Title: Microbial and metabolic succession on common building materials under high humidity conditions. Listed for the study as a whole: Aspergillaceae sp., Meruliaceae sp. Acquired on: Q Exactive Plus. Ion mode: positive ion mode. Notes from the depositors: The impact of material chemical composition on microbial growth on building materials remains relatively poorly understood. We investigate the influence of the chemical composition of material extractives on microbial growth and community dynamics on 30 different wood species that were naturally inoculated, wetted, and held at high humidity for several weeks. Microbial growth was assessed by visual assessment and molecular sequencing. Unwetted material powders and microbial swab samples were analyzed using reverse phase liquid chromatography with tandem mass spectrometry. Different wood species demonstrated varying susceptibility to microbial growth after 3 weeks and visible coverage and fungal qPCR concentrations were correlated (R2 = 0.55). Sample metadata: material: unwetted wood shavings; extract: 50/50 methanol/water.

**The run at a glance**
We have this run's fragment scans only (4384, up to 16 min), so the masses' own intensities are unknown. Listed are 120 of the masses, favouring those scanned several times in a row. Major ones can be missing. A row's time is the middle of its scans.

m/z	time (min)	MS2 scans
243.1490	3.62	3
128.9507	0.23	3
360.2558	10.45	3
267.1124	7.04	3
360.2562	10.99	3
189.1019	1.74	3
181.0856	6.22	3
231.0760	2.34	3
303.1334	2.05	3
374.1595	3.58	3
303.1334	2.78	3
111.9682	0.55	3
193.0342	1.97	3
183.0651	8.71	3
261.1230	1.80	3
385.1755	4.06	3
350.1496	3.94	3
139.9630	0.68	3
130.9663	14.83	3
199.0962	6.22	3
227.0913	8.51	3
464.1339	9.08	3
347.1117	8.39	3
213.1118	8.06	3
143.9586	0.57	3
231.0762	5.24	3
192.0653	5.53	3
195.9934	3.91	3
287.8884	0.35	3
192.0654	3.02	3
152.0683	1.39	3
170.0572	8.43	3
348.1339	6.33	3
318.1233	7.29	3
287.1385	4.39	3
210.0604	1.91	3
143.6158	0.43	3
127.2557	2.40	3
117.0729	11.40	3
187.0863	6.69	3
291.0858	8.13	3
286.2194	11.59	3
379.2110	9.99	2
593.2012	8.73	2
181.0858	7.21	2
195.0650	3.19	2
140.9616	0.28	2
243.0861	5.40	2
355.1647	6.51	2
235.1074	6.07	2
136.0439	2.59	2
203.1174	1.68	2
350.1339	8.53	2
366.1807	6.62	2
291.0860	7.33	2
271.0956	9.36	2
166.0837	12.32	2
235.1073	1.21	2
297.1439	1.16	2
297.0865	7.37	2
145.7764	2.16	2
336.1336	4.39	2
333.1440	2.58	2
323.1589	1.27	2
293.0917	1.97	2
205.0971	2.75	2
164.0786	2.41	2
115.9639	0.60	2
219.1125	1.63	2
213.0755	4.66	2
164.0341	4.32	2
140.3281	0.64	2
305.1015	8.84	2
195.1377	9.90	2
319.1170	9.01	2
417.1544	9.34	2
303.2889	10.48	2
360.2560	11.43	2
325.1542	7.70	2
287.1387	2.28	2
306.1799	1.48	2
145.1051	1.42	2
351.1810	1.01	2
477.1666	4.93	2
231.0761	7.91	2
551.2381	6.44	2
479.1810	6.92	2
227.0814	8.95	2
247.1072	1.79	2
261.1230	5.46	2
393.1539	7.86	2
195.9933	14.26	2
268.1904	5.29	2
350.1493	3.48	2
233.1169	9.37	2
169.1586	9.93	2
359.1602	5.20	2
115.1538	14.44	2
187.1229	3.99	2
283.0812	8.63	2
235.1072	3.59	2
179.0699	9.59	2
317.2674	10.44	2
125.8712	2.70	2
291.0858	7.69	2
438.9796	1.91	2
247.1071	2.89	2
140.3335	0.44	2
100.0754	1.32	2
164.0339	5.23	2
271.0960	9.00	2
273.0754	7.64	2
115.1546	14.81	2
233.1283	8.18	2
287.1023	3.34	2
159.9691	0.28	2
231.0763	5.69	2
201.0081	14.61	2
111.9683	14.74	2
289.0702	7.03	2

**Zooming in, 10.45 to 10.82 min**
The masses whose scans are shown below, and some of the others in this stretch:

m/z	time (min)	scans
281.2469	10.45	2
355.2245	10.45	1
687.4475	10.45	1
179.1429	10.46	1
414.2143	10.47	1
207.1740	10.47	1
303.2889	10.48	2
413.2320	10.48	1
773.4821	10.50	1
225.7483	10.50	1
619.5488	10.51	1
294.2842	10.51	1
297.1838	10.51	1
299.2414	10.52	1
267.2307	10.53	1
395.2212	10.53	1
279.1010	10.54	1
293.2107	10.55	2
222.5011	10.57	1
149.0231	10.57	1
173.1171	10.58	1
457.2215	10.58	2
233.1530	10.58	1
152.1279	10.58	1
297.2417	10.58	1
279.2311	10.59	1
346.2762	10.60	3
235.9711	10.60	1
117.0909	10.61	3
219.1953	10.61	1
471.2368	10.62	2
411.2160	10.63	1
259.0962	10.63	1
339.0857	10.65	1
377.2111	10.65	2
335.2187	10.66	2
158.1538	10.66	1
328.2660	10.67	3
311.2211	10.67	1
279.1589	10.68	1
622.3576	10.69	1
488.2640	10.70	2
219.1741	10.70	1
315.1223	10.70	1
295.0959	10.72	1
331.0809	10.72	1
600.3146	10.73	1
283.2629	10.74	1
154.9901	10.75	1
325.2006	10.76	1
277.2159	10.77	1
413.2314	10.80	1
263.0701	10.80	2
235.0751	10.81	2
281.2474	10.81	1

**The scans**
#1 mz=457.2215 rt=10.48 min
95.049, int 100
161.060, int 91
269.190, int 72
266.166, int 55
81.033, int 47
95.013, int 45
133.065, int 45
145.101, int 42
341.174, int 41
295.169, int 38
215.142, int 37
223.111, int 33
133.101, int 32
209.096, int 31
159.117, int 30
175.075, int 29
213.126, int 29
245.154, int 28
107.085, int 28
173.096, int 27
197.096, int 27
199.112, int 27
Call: C26H33O7+; most likely C26H32O7 as [M+H]+. No structure assigned. Confidence 0.71.
Ranked candidates for C26H32O7 [M+H]+:
1,7-Dideacetoxy-1,7-Dioxo-3-Deacetylkhivorin, CC1(C)C(O)CC(=O)C2(C)C1CC(=O)C1(C)C2CCC2(C)C(c3ccoc3)OC(=O)C3OC321: 11%
none of these: 89%
Assigned peaks:
341.174 C21H25O4+
295.169 C20H23O2+
269.190 C19H25O+
266.166 C19H22O+•
245.154 C16H21O2+
223.111 C16H15O+
215.142 C15H19O+
213.126 C15H17O+
209.096 C15H13O+
199.112 C14H15O+
197.096 C14H13O+
175.075 C11H11O2+
173.096 C12H13O+
161.060 C10H9O2+
159.117 C12H15+
145.101 C11H13+
133.101 C10H13+
133.065 C9H9O+
107.085 C8H11+
95.049 C6H7O+
95.013 C5H3O2+
81.033 C5H5O+

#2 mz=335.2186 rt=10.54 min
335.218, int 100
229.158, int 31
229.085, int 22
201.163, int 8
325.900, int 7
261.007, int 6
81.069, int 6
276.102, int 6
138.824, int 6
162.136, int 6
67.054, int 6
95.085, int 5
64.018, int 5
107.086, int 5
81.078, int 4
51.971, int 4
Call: Ion formula C18H32NaO4+; adduct and structure open. This ion alone may not settle the call.

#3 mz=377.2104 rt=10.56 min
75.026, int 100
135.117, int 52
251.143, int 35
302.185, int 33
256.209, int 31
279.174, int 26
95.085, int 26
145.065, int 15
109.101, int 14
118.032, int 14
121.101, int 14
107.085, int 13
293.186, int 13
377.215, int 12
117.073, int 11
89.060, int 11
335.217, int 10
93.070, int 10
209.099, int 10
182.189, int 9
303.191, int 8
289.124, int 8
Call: By mass alone: 135.117 C10H15+, 121.101 C9H13+, 109.101 C8H13+, 107.085 C8H11+, 95.085 C7H11+, 93.070 C7H9+, 89.060 C4H9O2+. No confident formula. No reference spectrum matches.

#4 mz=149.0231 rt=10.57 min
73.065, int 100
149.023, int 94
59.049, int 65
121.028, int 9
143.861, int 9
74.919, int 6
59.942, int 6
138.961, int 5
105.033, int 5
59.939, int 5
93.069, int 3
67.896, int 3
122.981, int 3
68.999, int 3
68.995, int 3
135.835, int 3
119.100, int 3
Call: Ion formula C8H5O3+; adduct and structure open. May be an in-source fragment. Some main peaks are unassigned, so the spectrum may be mixed.

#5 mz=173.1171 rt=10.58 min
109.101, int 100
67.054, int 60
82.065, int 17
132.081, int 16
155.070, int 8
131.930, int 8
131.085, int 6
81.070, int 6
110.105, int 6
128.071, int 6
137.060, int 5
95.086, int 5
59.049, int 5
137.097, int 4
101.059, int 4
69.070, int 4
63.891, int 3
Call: C9H17O3+; most likely C9H16O3 as [M+H]+. No structure assigned. Confidence 0.94.
Ranked candidates for C9H16O3 [M+H]+:
FA 9:1+1O, O=CCCCCCCCC(=O)O: 5%
8-oxo-nonanoic acid, CC(=O)CCCCCCC(=O)O: 5%
none of these: 90%
Assigned peaks:
109.101 C8H13+
95.086 C7H11+
81.070 C6H9+
67.054 C5H7+
59.049 C3H7O+

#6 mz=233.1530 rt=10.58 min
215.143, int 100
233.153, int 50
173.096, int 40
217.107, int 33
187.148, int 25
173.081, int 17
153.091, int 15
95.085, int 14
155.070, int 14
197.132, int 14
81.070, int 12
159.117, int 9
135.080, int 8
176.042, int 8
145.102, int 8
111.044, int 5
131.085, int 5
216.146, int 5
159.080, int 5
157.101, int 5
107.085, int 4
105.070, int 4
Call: Ion formula C15H21O2+; adduct and structure open. Confidence 1.00.
Assigned peaks:
233.153 precursor
215.143 C15H19O+
197.132 C15H17+
187.148 C14H19+
173.096 C12H13O+
159.117 C12H15+
159.080 C11H11O+
157.101 C12H13+
153.091 C9H13O2+
145.102 C11H13+
135.080 C9H11O+
131.085 C10H11+
111.044 C6H7O2+
107.085 C8H11+
95.085 C7H11+
81.070 C6H9+

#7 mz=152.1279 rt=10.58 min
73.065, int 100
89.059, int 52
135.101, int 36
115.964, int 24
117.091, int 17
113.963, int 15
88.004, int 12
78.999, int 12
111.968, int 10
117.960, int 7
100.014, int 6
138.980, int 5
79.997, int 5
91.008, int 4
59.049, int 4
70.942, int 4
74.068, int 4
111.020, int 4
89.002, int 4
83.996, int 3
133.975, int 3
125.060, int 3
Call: [M+NH4]+ of C6H14O3; best candidate, uncertain: 2-(2-Ethoxyethoxy)ethanol, CCOCCOCCO. Confidence 0.67.
Ranked candidates for C6H14O3 [M+NH4]+:
2-(2-Ethoxyethoxy)ethanol, CCOCCOCCO: 67%
none of these: 33%
Assigned peaks:
135.101 C6H15O3+
117.091 C6H13O2+
89.059 C4H9O2+
73.065 C4H9O+
59.049 C3H7O+

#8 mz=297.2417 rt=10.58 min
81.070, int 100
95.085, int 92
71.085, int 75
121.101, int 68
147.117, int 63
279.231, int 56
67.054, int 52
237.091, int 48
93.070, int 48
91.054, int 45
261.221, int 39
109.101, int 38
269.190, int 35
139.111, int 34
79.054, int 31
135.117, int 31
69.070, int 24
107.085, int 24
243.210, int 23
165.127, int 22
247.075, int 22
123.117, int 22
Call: A weak lead: FA 18:1;O2, C18H34O4, [M+H-H2O]+. Confidence 0.53.
Assigned peaks:
279.231 C18H31O2+
261.221 C18H29O+
243.210 C18H27+
165.127 C11H17O+
147.117 C11H15+
139.111 C9H15O+
135.117 C10H15+
123.117 C9H15+
121.101 C9H13+
109.101 C8H13+
107.085 C8H11+
95.085 C7H11+
93.070 C7H9+
91.054 C7H7+
81.070 C6H9+
79.054 C6H7+
71.085 C5H11+
69.070 C5H9+
67.054 C5H7+

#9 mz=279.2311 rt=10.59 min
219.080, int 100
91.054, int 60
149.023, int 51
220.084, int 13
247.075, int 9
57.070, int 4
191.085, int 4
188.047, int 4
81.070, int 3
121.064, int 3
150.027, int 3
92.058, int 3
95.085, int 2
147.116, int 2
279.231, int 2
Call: Appears at about the same time as scan 8, and together they fit one molecule, C18H34O4, as [M+H-H2O]+ there and [M+H-2H2O]+ here. The ion is then C18H31O2+.

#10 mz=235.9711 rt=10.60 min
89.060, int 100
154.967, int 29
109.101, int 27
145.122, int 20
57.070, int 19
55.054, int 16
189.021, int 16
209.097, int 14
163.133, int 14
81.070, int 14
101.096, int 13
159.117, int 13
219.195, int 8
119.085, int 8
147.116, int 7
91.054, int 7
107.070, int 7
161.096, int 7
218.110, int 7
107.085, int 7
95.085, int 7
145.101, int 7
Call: No confident formula. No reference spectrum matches.

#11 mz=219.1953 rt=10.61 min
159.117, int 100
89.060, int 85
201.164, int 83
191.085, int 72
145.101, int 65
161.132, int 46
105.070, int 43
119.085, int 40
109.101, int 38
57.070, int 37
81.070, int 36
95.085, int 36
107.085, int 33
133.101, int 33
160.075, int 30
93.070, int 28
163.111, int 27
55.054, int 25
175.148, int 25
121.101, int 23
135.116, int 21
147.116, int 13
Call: C12H27O3+; most likely C12H26O3 as [M+H]+. No structure assigned.

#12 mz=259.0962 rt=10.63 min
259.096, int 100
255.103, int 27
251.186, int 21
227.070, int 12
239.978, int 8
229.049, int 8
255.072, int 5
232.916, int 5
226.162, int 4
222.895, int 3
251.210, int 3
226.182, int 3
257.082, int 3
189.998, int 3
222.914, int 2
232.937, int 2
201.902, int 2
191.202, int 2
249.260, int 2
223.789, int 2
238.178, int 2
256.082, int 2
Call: Ion formula C15H15O4+; adduct and structure open. This scan alone may not settle the call.

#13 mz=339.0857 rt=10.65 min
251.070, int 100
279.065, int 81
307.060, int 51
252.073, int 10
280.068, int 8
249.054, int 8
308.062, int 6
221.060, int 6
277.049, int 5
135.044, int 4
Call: C19H15O6+; most likely C19H14O6 as [M+H]+. No structure assigned. Confidence 0.91.
Ranked candidates for C19H14O6 [M+H]+:
COC1(Cc2ccc3c(c2)OCO3)Oc2c(ccc3occc23)C1=O: 15%
COC(=O)C(=C1OC(=O)C(c2ccc(O)cc2)=C1O)c1ccccc1: 3%
none of these: 82%
Assigned peaks:
307.060 C18H11O5+
279.065 C17H11O4+
277.049 C17H9O4+
251.070 C16H11O3+
249.054 C16H9O3+
221.060 C15H9O2+

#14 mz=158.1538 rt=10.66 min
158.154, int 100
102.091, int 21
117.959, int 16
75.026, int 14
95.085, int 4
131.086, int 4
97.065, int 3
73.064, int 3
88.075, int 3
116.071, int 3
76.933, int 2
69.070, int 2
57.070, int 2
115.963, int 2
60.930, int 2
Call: C9H20NO+; most likely C9H19NO as [M+H]+. No structure assigned.

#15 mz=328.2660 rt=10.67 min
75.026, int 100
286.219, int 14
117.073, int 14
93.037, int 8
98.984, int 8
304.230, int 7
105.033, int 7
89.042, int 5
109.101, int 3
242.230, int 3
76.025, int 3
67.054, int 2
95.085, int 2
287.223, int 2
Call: Losses from the precursor: C3H6 to 286.219. Candidate ion formulas, none certain: C19H38NOS+ 0.24. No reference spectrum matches.

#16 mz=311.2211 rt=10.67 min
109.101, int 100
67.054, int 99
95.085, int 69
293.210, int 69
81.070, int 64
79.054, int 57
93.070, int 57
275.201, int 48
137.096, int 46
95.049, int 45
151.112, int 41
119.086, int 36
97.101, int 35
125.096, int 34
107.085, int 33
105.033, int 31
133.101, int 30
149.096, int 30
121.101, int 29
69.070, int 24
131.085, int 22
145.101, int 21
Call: Ion formula C18H31O4+; adduct and structure open. Confidence 1.00.
Assigned peaks:
293.210 C18H29O3+
275.201 C18H27O2+
151.112 C10H15O+
149.096 C10H13O+
145.101 C11H13+
137.096 C9H13O+
133.101 C10H13+
131.085 C10H11+
125.096 C8H13O+
121.101 C9H13+
119.086 C9H11+
109.101 C8H13+
107.085 C8H11+
105.033 C7H5O+
97.101 C7H13+
95.085 C7H11+
95.049 C6H7O+
93.070 C7H9+
81.070 C6H9+
79.054 C6H7+
69.070 C5H9+
67.054 C5H7+

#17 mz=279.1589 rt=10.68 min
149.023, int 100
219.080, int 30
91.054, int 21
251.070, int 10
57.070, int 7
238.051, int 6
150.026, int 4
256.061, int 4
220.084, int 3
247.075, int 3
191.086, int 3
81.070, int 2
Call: C16H23O4+; most likely C16H22O4 as [M+H]+. No structure assigned. Confidence 0.96.
Ranked candidates for C16H22O4 [M+H]+:
Dibutyl phthalate, CCCCOC(=O)c1ccccc1C(=O)OCCCC: 12%
Diisobutyl phthalate, CC(C)COC(=O)c1ccccc1C(=O)OCC(C)C: 4%
none of these: 84%
Assigned peaks:
149.023 C8H5O3+
91.054 C7H7+
57.070 C4H9+

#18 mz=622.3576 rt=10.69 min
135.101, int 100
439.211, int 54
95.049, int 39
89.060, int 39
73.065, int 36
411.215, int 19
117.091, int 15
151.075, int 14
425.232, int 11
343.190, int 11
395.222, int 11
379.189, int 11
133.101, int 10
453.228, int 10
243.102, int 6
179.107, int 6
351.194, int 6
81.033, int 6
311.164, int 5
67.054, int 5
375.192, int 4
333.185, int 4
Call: By mass alone: 135.101 C6H15O3+, 133.101 C10H13+, 117.091 C6H13O2+, 95.049 C6H7O+, 89.060 C4H9O2+, 81.033 C5H5O+, 73.065 C4H9O+. Commonly read as 89.060 (polyethylene glycol unit), though other structures fit. No confident formula. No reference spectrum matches.

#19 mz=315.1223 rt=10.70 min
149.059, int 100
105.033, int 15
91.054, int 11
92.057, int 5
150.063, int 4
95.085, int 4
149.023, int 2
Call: [M+H]+ of C18H18O5, probably Diethylene glycol dibenzoate, O=C(OCCOCCOC(=O)c1ccccc1)c1ccccc1. Confidence 0.82.
Ranked candidates for C18H18O5 [M+H]+:
Diethylene glycol dibenzoate, O=C(OCCOCCOC(=O)c1ccccc1)c1ccccc1: 82%
none of these: 18%
Assigned peaks:
149.059 C9H9O2+ (piece *CCOC(=O)c1ccccc1)
105.033 C7H5O+ benzoyl
95.085 C7H11+
91.054 C7H7+

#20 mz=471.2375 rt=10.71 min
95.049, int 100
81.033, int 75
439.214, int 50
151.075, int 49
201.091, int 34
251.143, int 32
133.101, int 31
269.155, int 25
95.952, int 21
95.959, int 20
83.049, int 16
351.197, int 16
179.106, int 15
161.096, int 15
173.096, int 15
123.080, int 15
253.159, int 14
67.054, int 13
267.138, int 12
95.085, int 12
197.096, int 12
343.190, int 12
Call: [M+H]+ of C27H34O7; probably Methyl angolensate, C=C1C2CCC3(C)C(c4ccoc4)OC(=O)CC13OC1CC(=O)C(C)(C)C(CC(=O)OC)C12C or a near isomer. Confidence 0.73.
Ranked candidates for C27H34O7 [M+H]+:
Methyl angolensate, C=C1C2CCC3(C)C(c4ccoc4)OC(=O)CC13OC1CC(=O)C(C)(C)C(CC(=O)OC)C12C: 11%
none of these: 89%
Assigned peaks:
351.197 C23H27O3+
343.190 C21H27O4+
267.138 C18H19O2+
253.159 C18H21O+
251.143 C18H19O+
201.091 C13H13O2+
197.096 C14H13O+
179.106 C11H15O2+
173.096 C12H13O+
161.096 C11H13O+
151.075 C9H11O2+
133.101 C10H13+
123.080 C8H11O+
95.085 C7H11+
95.049 C6H7O+
83.049 C5H7O+
81.033 C5H5O+
67.054 C5H7+

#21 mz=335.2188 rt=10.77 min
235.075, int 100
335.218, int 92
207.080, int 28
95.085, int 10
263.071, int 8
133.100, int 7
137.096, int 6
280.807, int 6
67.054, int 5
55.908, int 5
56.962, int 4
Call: Ion formula C18H32NaO4+; adduct and structure open. This ion alone may not settle the call. Some main peaks are unassigned, so the spectrum may be mixed.

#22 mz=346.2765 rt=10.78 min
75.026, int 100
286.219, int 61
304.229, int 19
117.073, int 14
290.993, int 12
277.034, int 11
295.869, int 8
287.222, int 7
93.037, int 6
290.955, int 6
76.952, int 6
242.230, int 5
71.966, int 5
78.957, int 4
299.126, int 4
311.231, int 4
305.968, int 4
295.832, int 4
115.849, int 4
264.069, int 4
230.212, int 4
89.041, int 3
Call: Losses from the precursor: C3H6 to 304.229. Candidate ion formulas, none certain: C19H40NO2S+ 0.15. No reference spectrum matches.

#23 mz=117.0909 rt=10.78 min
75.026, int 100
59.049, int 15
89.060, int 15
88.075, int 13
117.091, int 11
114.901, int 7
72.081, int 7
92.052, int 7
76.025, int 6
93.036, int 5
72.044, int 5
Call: Tentative composition C6H13O2+. May be an in-source fragment. Some main peaks are unassigned, so the spectrum may be mixed.

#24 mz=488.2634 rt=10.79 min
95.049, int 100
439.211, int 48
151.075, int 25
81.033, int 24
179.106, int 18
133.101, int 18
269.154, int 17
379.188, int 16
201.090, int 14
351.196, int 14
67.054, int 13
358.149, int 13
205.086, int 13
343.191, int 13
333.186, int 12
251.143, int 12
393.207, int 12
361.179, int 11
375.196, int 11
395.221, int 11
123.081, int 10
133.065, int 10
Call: Appears at about the same time as scan 20, and the two masses fit one molecule, C27H34O7, as [M+H]+ there and [M+NH4]+ here. Tentatively Methyl angolensate, C=C1C2CCC3(C)C(c4ccoc4)OC(=O)CC13OC1CC(=O)C(C)(C)C(CC(=O)OC)C12C or a related isomer (C27H34O7, [M+NH4]+). Confidence 0.50.
Assigned peaks:
439.211 C26H31O6+
395.221 C25H31O4+
393.207 C25H29O4+
379.188 C24H27O4+
375.196 C25H27O3+
361.179 C24H25O3+
351.196 C23H27O3+
343.191 C21H27O4+
269.154 C18H21O2+
251.143 C18H19O+
205.086 C12H13O3+
201.090 C13H13O2+
179.106 C11H15O2+
151.075 C9H11O2+
133.101 C10H13+
133.065 C9H9O+
123.081 C8H11O+
95.049 C6H7O+
81.033 C5H5O+
67.054 C5H7+

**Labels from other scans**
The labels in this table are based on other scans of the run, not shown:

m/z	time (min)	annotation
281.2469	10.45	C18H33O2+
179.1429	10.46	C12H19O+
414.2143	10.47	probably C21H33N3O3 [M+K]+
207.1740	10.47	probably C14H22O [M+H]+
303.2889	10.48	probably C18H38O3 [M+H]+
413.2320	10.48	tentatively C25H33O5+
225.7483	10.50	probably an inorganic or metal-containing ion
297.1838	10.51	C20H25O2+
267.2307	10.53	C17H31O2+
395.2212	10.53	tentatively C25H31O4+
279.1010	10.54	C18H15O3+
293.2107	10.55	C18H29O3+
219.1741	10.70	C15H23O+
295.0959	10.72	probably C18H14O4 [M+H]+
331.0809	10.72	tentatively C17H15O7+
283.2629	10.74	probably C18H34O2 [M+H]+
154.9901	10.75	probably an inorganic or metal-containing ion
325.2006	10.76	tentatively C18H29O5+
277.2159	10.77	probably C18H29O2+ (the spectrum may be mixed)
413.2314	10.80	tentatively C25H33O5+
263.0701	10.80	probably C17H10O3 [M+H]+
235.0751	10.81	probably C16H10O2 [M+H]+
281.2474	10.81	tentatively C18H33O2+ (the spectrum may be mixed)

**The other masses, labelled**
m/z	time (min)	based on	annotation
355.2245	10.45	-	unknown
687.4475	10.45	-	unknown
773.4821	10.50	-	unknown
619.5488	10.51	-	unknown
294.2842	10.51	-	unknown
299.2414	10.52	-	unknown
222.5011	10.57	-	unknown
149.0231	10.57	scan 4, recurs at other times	probably C8H5O3+ (the spectrum may be mixed) (perhaps background, or a peak's tail)
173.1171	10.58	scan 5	probably C9H16O3 [M+H]+
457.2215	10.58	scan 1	probably C26H32O7 [M+H]+
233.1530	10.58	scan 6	C15H21O2+
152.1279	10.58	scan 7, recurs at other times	tentatively 2-(2-Ethoxyethoxy)ethanol, C6H14O3 [M+NH4]+, usually a lab contaminant (perhaps background, or a peak's tail)
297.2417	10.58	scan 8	tentatively FA 18:1;O2, C18H34O4 [M+H-H2O]+
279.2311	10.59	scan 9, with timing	probably [M+H-2H2O]+ of the molecule that gives 297.2417 (tentatively FA 18:1;O2)
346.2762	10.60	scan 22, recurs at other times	unknown (perhaps background, or a peak's tail)
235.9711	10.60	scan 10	unknown
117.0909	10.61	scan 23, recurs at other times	tentatively C6H13O2+ (the spectrum may be mixed) (perhaps background, or a peak's tail)
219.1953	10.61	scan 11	probably C12H26O3 [M+H]+
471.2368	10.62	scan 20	likely Methyl angolensate or an isomer, C27H34O7 [M+H]+
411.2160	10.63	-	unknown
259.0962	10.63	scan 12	probably C15H15O4+
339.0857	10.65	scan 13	probably C19H14O6 [M+H]+
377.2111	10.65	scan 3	unknown
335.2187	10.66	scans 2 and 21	probably C18H32NaO4+
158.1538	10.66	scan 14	probably C9H19NO [M+H]+
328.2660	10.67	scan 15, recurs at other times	unknown (perhaps background, or a peak's tail)
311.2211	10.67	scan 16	C18H31O4+
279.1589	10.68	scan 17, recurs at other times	probably C16H22O4 [M+H]+ (perhaps background, or a peak's tail)
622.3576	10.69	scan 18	unknown
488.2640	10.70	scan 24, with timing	probably [M+NH4]+ of the molecule that gives 471.2368 (likely Methyl angolensate or an isomer)
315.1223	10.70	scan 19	likely Diethylene glycol dibenzoate, C18H18O5 [M+H]+, usually a lab contaminant
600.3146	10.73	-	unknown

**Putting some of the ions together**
- At 10.58 min, 2 masses probably come from one molecule, tentatively FA 18:1;O2 (C18H34O4): 297.2417 [M+H-H2O]+ and 279.2311 [M+H-2H2O]+.
- At 10.62 min, 2 masses probably come from one molecule, likely Methyl angolensate or an isomer (C27H34O7): 471.2368 [M+H]+ and 488.2640 [M+NH4]+.